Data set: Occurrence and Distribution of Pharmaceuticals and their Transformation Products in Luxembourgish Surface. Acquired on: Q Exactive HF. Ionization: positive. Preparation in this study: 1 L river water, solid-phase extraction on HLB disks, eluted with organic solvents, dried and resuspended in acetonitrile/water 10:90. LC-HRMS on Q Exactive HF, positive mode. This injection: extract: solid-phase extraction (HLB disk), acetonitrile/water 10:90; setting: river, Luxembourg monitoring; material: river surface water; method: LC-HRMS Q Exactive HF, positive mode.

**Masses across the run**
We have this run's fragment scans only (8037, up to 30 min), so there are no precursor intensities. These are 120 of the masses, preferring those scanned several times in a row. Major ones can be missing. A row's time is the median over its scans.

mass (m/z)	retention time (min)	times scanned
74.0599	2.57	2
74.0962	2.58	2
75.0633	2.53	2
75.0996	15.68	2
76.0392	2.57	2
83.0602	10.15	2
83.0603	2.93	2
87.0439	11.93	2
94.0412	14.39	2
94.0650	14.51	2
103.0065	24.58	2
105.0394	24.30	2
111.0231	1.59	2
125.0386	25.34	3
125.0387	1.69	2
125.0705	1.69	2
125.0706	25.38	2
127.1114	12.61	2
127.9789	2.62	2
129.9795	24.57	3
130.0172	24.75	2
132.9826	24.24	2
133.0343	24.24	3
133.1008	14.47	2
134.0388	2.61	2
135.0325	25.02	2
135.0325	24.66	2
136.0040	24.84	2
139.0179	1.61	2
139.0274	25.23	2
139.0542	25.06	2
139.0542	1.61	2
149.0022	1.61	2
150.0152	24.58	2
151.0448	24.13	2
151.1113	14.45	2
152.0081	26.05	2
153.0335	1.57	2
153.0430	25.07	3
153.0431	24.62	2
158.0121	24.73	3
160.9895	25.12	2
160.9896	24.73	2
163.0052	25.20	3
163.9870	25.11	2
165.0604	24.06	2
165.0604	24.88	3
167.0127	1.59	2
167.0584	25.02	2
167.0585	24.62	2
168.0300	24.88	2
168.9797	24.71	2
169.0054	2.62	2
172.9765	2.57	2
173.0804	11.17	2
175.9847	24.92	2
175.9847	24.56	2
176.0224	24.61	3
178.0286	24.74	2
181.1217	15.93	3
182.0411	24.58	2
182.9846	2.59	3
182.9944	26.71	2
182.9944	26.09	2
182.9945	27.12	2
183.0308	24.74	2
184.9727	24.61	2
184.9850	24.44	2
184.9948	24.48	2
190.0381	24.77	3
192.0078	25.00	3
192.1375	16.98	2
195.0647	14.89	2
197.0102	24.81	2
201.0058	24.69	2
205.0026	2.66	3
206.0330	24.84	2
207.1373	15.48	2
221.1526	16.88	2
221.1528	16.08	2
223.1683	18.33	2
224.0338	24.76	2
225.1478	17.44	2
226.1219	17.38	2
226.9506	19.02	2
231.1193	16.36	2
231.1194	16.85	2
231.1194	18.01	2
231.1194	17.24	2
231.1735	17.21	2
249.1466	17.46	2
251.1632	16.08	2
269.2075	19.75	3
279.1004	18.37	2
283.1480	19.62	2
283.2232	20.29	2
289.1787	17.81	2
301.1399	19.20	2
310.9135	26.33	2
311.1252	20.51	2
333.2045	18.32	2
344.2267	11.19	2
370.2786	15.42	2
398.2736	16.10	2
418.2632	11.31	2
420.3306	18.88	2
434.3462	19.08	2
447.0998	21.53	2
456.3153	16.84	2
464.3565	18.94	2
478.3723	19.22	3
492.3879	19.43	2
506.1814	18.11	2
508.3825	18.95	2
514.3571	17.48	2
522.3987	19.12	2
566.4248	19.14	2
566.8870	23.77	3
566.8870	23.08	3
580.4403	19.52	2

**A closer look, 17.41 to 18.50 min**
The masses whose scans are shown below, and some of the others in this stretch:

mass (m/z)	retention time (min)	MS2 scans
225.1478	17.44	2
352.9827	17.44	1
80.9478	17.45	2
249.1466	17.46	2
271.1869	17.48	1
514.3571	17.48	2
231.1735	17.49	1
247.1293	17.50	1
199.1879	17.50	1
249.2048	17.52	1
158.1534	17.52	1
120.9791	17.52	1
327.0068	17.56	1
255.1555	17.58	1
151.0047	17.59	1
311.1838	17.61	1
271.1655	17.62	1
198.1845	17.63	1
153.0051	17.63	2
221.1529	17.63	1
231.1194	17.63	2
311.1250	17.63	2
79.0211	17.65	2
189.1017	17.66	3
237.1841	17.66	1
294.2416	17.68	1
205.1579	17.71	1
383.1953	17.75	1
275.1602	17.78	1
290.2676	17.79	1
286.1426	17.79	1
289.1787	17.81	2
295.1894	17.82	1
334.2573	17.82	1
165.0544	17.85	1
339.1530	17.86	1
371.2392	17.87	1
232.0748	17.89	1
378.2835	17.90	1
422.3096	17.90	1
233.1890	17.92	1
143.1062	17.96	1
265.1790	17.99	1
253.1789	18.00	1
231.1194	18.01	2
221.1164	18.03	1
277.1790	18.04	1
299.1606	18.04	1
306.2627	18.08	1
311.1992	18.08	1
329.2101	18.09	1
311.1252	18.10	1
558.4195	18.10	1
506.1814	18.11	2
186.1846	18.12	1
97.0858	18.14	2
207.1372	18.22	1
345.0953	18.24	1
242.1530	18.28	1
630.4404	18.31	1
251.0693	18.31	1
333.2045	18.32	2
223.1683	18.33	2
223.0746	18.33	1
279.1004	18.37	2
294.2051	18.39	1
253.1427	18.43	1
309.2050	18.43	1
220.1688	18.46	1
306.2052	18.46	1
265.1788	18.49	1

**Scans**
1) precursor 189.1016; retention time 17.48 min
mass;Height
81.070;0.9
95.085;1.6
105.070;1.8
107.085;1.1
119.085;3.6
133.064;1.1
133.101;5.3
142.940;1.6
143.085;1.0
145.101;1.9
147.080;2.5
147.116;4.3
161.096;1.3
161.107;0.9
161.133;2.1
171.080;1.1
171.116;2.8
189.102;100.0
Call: Best ion formula, uncertain: C11H13N2O+.
Ranked candidates for C11H12N2O [M+H]+: Antipyrine, Cc1cc(=O)n(-c2ccccc2)n1C: 0.21; other: 0.79
Assigned peaks: m/z 81.070 C6H9+; m/z 95.085 C7H11+ (C4H2N2O lost); m/z 105.070 C8H9+ (C3H4N2O lost); m/z 107.085 C8H11+ (C3H2N2O lost); m/z 119.085 C9H11+ (C2H2N2O lost); m/z 133.064 C9H9O+ (C2H4N2 lost); m/z 133.101 C10H13+ (CN2O lost); m/z 147.080 C10H11O+ (CH2N2 lost); m/z 161.107 C10H13N2+ (CO lost); m/z 189.102 C11H13N2O+ (precursor)

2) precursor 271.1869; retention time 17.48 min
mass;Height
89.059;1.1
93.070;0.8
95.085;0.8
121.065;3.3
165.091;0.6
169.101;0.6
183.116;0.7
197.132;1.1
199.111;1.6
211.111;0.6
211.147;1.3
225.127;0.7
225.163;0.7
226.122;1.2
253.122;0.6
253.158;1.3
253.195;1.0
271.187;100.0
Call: Fragments with one fitting formula: 89.059 C4H9O2+. No formula scored well. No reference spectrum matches.

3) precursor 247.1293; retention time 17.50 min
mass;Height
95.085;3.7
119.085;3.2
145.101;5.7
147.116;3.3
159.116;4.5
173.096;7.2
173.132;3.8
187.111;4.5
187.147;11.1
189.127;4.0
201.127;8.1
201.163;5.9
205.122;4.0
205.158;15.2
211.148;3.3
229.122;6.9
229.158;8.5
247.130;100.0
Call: Best ion formula, uncertain: C13H20NaO3+.
Assigned peaks: m/z 95.085 C7H11+; m/z 119.085 C9H11+; m/z 145.101 C11H13+; m/z 147.116 C11H15+; m/z 159.116 C12H15+; m/z 173.096 C12H13O+; m/z 173.132 C13H17+; m/z 187.111 C13H15O+; m/z 189.127 C13H17O+; m/z 205.122 C13H17O2+; m/z 247.130 C13H20NaO3+ (precursor)

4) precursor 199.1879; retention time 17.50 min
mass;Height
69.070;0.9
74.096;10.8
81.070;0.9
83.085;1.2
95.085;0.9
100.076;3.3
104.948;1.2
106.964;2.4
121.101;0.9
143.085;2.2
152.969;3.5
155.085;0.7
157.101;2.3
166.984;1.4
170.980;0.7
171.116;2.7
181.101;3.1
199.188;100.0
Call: Fragments with one fitting formula: 74.096 C4H12N+. No formula scored well. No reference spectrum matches.

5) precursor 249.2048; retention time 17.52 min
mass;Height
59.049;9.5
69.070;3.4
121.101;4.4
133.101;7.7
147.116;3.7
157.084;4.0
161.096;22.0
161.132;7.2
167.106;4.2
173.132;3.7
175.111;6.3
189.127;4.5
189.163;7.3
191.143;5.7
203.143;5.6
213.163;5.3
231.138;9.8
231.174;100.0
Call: Fragments with one fitting formula: 59.049 C3H7O+. No formula scored well. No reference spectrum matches.

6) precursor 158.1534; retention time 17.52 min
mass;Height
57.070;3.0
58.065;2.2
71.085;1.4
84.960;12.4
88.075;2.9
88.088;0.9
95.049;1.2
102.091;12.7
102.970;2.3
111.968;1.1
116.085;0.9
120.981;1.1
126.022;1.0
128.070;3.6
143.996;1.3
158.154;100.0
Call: Ion C9H20NO+, likely [M+H]+ of C9H19NO; structure open. A better scan would help confirm this.
Assigned peaks: m/z 57.070 C4H9+; m/z 58.065 C3H8N+; m/z 71.085 C5H11+ (C4H9NO lost); m/z 88.075 C4H10NO+ (C5H10 lost); m/z 102.091 C5H12NO+ (C4H8 lost); m/z 158.154 C9H20NO+ (precursor)

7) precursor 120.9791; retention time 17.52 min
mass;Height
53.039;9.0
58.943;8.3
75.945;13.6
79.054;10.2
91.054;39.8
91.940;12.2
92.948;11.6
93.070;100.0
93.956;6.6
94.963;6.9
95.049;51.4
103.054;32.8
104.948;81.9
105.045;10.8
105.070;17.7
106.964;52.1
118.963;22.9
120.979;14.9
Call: Reads as nickel adduct ion (NiC2H7O2+).

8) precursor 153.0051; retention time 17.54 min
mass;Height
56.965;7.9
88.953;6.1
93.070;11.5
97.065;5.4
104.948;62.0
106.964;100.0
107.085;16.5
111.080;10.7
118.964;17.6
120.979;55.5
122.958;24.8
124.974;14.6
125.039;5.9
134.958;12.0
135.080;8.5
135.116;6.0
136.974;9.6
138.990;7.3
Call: Likely inorganic or metal-containing ion. A better scan would help confirm this.

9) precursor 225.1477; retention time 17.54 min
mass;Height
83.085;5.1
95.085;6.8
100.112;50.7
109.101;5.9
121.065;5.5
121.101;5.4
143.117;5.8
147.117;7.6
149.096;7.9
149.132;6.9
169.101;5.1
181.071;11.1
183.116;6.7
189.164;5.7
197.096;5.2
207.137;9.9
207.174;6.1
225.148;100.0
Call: Ion C13H21O3+, likely [M+H]+ of C13H20O3; structure open.

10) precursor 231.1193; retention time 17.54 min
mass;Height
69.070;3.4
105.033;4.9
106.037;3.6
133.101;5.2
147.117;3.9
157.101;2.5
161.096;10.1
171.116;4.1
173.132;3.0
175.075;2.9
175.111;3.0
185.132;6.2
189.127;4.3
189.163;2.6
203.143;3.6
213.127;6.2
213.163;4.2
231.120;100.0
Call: Fragments with one fitting formula: 173.132 C13H17+, 171.116 C13H15+, 157.101 C12H13+, 147.117 C11H15+, 133.101 C10H13+, 69.070 C5H9+. No formula scored well. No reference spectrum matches.

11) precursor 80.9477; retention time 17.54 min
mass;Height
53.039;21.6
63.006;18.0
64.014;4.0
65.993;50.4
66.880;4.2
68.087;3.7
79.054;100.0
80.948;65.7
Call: No formula scored well. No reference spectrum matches.

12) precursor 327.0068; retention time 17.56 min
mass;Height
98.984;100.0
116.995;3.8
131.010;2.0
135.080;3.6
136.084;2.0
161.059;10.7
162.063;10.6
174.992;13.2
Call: Best ion formula, uncertain: C9H19Cl3O4P+. Likely class: Organic phosphoric acids and derivatives.

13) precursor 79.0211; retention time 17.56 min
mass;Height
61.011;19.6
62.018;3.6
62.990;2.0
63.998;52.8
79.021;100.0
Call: Best structure, with high confidence: Dimethyl sulfoxide, C[S+](C)[O-] (C2H6OS, [M+H]+).
Ranked candidates for C2H6OS [M+H]+: Dimethyl sulfoxide, C[S+](C)[O-]: 0.90; other: 0.10
Assigned peaks: m/z 61.011 C2H5S+ (H2O lost); m/z 79.021 C2H7OS+ (precursor)

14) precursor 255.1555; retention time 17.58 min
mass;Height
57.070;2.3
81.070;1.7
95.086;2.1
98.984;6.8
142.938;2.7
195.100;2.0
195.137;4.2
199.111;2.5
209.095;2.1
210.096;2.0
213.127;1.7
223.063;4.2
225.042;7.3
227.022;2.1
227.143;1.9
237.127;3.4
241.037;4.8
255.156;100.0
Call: Fragments with one fitting formula: 57.070 C4H9+. No formula scored well. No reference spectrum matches.

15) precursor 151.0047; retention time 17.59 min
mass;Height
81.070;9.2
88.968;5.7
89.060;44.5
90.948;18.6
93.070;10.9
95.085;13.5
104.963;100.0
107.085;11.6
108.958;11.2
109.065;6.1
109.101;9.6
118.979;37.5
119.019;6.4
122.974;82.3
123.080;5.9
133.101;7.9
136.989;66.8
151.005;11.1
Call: Likely inorganic or metal-containing ion.

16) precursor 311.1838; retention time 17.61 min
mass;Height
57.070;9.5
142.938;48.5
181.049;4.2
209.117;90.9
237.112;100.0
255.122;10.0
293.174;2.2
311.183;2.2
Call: Ion C17H27O5+, likely [M+H]+ of C17H26O5; structure open.
Assigned peaks: m/z 57.070 C4H9+; m/z 181.049 C9H9O4+; m/z 209.117 C12H17O3+; m/z 237.112 C13H17O4+ (C4H10O lost); m/z 255.122 C13H19O5+ (C4H8 lost); m/z 311.183 C17H27O5+ (precursor)

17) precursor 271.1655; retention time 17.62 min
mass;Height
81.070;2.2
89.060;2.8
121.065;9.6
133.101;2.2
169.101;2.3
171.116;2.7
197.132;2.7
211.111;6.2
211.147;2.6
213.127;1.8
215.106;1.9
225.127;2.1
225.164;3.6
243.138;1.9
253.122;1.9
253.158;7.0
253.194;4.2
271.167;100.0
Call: The ion is C16H24NaO2+. This ion alone may not settle the call.
Assigned peaks: m/z 81.070 C6H9+; m/z 121.065 C8H9O+; m/z 133.101 C10H13+; m/z 169.101 C13H13+; m/z 171.116 C13H15+; m/z 197.132 C15H17+; m/z 211.147 C16H19+; m/z 271.167 C16H24NaO2+ (precursor)

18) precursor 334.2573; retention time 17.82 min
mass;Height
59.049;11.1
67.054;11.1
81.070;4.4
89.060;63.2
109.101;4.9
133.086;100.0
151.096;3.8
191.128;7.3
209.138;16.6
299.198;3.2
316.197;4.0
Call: Formula candidates: C17H36NO5+ 0.56. Assuming C17H36NO5+: fragment formulas: 209.138 C9H21O5+, 191.128 C9H19O4+, 109.101 C8H13+, 81.070 C6H9+, 67.054 C5H7+, 59.049 C3H7O+. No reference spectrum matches.

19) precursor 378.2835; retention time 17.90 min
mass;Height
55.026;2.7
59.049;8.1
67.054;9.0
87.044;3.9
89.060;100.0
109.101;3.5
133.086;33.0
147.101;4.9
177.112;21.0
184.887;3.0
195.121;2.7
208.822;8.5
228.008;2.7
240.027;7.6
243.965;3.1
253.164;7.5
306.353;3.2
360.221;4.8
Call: Best ion formula, uncertain: C19H40NO6+.
Assigned peaks: m/z 59.049 C3H7O+; m/z 67.054 C5H7+; m/z 89.060 C4H9O2+; m/z 133.086 C6H13O3+; m/z 147.101 C7H15O3+; m/z 177.112 C8H17O4+; m/z 253.164 C11H25O6+

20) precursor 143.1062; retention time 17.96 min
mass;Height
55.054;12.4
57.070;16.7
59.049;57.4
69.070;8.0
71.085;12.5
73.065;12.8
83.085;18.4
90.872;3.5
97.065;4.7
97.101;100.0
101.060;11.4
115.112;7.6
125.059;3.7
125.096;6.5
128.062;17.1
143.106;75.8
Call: Ion C8H15O2+, likely [M+H]+ of C8H14O2; structure open.
Assigned peaks: m/z 55.054 C4H7+ (C4H8O2 lost); m/z 57.070 C4H9+ (C4H6O2 lost); m/z 59.049 C3H7O+ (C5H8O lost); m/z 69.070 C5H9+ (C3H6O2 lost); m/z 71.085 C5H11+ (C3H4O2 lost); m/z 73.065 C4H9O+ (C4H6O lost); m/z 83.085 C6H11+ (C2H4O2 lost); m/z 97.065 C6H9O+ (C2H6O lost); m/z 97.101 C7H13+ (CH2O2 lost); m/z 101.060 C5H9O2+ (C3H6 lost); m/z 115.112 C7H15O+ (CO lost); m/z 125.096 C8H13O+ (H2O lost); m/z 143.106 C8H15O2+ (precursor)

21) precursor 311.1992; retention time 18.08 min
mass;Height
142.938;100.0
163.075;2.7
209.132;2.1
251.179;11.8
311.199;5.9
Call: Best ion formula, uncertain: C21H27O2+. This ion alone may not settle the call. Some main peaks are unassigned, so the spectrum may be mixed.

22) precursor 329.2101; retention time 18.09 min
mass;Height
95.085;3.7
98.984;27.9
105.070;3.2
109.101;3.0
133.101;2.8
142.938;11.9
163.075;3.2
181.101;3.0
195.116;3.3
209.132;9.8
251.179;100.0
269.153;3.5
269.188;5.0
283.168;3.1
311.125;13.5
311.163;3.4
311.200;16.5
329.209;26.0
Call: Best ion formula, uncertain: C21H29O3+.
Assigned peaks: m/z 209.132 C16H17+; m/z 251.179 C19H23+ (C2H6O3 lost); m/z 269.188 C19H25O+ (C2H4O2 lost); m/z 311.200 C21H27O2+ (H2O lost); m/z 329.209 C21H29O3+ (precursor)

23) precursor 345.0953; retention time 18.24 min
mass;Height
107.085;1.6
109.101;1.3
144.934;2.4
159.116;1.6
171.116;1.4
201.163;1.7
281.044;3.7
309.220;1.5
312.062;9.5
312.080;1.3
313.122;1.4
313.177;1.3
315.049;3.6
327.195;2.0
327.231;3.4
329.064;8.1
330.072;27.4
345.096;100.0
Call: Ion C18H17O7+, likely [M+H]+ of C18H16O7; structure open.
Assigned peaks: m/z 107.085 C8H11+; m/z 281.044 C16H9O5+; m/z 312.062 C17H12O6+•; m/z 315.049 C16H11O7+ (C2H6 lost); m/z 329.064 C17H13O7+ (CH4 lost); m/z 330.072 C17H14O7+•; m/z 345.096 C18H17O7+ (precursor)

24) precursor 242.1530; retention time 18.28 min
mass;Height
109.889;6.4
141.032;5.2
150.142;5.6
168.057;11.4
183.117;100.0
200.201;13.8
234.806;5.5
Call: Best ion formula, uncertain: C16H20NO+.
Assigned peaks: m/z 168.057 C12H8O+•; m/z 183.117 C14H15+ (C2H5NO lost)

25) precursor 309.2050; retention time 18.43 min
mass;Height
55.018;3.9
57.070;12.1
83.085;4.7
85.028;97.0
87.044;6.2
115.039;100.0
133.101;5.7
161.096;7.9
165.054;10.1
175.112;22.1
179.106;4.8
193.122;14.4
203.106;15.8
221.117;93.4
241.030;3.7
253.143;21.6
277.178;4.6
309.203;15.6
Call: The ion is C18H29O4+.
Assigned peaks: m/z 57.070 C4H9+; m/z 83.085 C6H11+; m/z 85.028 C4H5O2+; m/z 87.044 C4H7O2+; m/z 115.039 C5H7O3+; m/z 133.101 C10H13+; m/z 161.096 C11H13O+; m/z 165.054 C9H9O3+; m/z 175.112 C12H15O+; m/z 179.106 C11H15O2+; m/z 193.122 C12H17O2+; m/z 221.117 C13H17O3+ (C5H12O lost); m/z 253.143 C14H21O4+ (C4H8 lost); m/z 277.178 C17H25O3+ (CH4O lost); m/z 309.203 C18H29O4+ (precursor)

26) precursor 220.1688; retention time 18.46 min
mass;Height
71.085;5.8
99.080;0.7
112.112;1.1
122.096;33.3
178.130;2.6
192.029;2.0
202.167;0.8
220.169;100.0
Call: Ion C14H22NO+, likely [M+H]+ of C14H21NO; structure open.
Ranked candidates for C14H21NO [M+H]+: N-(4-ethylphenyl)-2,3-dimethylbutanamide, CCc1ccc(NC(=O)C(C)C(C)C)cc1: 0.15; CCc1ccccc1NC(=O)C(C)C(C)C (in silico): 0.06; other: 0.79
Assigned peaks: m/z 71.085 C5H11+; m/z 122.096 C8H12N+ (C6H10O lost); m/z 220.169 C14H22NO+ (precursor)

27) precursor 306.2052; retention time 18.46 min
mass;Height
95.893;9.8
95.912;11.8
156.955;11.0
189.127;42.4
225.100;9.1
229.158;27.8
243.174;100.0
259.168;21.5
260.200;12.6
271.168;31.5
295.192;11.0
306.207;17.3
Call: The ion is C18H28NO3+.
Assigned peaks: m/z 189.127 C13H17O+; m/z 229.158 C16H21O+ (C2H7NO2 lost); m/z 243.174 C17H23O+ (CH5NO2 lost); m/z 259.168 C17H23O2+ (CH5NO lost); m/z 260.200 C17H26NO+ (CH2O2 lost); m/z 271.168 C18H23O2+ (H2O + NH3 lost); m/z 306.207 C18H28NO3+ (precursor)

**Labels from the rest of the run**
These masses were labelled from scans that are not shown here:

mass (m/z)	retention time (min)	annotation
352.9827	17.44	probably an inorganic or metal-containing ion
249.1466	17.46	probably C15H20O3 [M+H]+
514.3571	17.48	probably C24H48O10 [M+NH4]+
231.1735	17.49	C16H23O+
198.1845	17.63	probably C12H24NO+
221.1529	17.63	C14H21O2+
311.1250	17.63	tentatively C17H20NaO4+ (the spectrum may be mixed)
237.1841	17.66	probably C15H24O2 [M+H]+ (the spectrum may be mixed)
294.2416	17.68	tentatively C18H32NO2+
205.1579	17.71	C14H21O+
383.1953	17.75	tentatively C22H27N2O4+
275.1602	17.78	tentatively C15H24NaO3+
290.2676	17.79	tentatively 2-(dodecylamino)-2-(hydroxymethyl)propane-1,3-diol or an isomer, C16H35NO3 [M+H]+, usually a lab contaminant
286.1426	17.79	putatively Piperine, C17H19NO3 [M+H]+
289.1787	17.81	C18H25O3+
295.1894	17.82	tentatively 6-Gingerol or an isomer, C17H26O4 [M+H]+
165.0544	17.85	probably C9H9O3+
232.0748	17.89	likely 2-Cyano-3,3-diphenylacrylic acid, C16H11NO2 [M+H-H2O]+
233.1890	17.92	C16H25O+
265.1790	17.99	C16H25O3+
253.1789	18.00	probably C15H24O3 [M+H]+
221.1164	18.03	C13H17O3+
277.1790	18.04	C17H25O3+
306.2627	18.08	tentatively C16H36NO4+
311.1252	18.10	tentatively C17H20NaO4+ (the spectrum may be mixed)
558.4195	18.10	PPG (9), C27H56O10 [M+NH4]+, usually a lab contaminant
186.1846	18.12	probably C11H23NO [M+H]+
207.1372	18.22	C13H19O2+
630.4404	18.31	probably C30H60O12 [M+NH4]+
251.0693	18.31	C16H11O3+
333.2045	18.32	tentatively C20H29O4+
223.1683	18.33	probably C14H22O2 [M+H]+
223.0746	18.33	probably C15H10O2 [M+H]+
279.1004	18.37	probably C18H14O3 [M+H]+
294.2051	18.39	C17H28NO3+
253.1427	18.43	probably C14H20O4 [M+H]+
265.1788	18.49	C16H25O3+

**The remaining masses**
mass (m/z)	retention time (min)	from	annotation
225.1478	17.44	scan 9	probably C13H20O3 [M+H]+
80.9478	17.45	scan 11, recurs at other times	no label (perhaps background, or a peak's tail)
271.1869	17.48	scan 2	no label
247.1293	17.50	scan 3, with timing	probably [M+Na]+ of the molecule that gives 225.1478 (C13H20O3)
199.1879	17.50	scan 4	no label
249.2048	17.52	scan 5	no label
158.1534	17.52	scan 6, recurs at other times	probably C9H19NO [M+H]+ (perhaps background, or a peak's tail)
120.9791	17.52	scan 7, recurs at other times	probably a nickel adduct ion (perhaps background, or a peak's tail)
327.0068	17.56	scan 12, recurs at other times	tentatively C9H19Cl3O4P+ (perhaps background, or a peak's tail)
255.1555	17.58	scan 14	no label
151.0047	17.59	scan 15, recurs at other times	probably an inorganic or metal-containing ion (perhaps background, or a peak's tail)
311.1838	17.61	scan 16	probably C17H26O5 [M+H]+
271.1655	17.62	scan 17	probably C16H24NaO2+
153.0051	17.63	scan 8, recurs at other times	probably an inorganic or metal-containing ion (perhaps background, or a peak's tail)
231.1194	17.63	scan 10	no label
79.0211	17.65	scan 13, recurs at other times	Dimethyl sulfoxide, C2H6OS [M+H]+, usually a lab contaminant (perhaps background, or a peak's tail)
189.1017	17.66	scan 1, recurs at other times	tentatively C11H13N2O+ (perhaps background, or a peak's tail)
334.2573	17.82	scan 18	no label
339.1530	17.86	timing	probably [M+2Na-H]+ of the molecule that gives 295.1894 (tentatively 6-Gingerol or an isomer)
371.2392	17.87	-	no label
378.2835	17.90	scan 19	tentatively C19H40NO6+
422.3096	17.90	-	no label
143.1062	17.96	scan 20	probably C8H14O2 [M+H]+
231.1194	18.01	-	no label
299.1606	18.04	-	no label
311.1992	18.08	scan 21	tentatively C21H27O2+ (the spectrum may be mixed)
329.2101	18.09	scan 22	tentatively C21H29O3+
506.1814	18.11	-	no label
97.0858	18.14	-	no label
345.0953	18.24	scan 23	probably C18H16O7 [M+H]+
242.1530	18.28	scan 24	tentatively C16H20NO+
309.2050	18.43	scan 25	C18H29O4+
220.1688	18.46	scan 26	probably C14H21NO [M+H]+
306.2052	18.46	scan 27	C18H28NO3+

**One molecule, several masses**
- At 17.44 min, 2 masses probably come from one molecule, C13H20O3: 225.1478 [M+H]+ and 247.1293 [M+Na]+.
- At 17.82 min, 2 masses probably come from one molecule, tentatively 6-Gingerol or an isomer (C17H26O4): 295.1894 [M+H]+ and 339.1530 [M+2Na-H]+.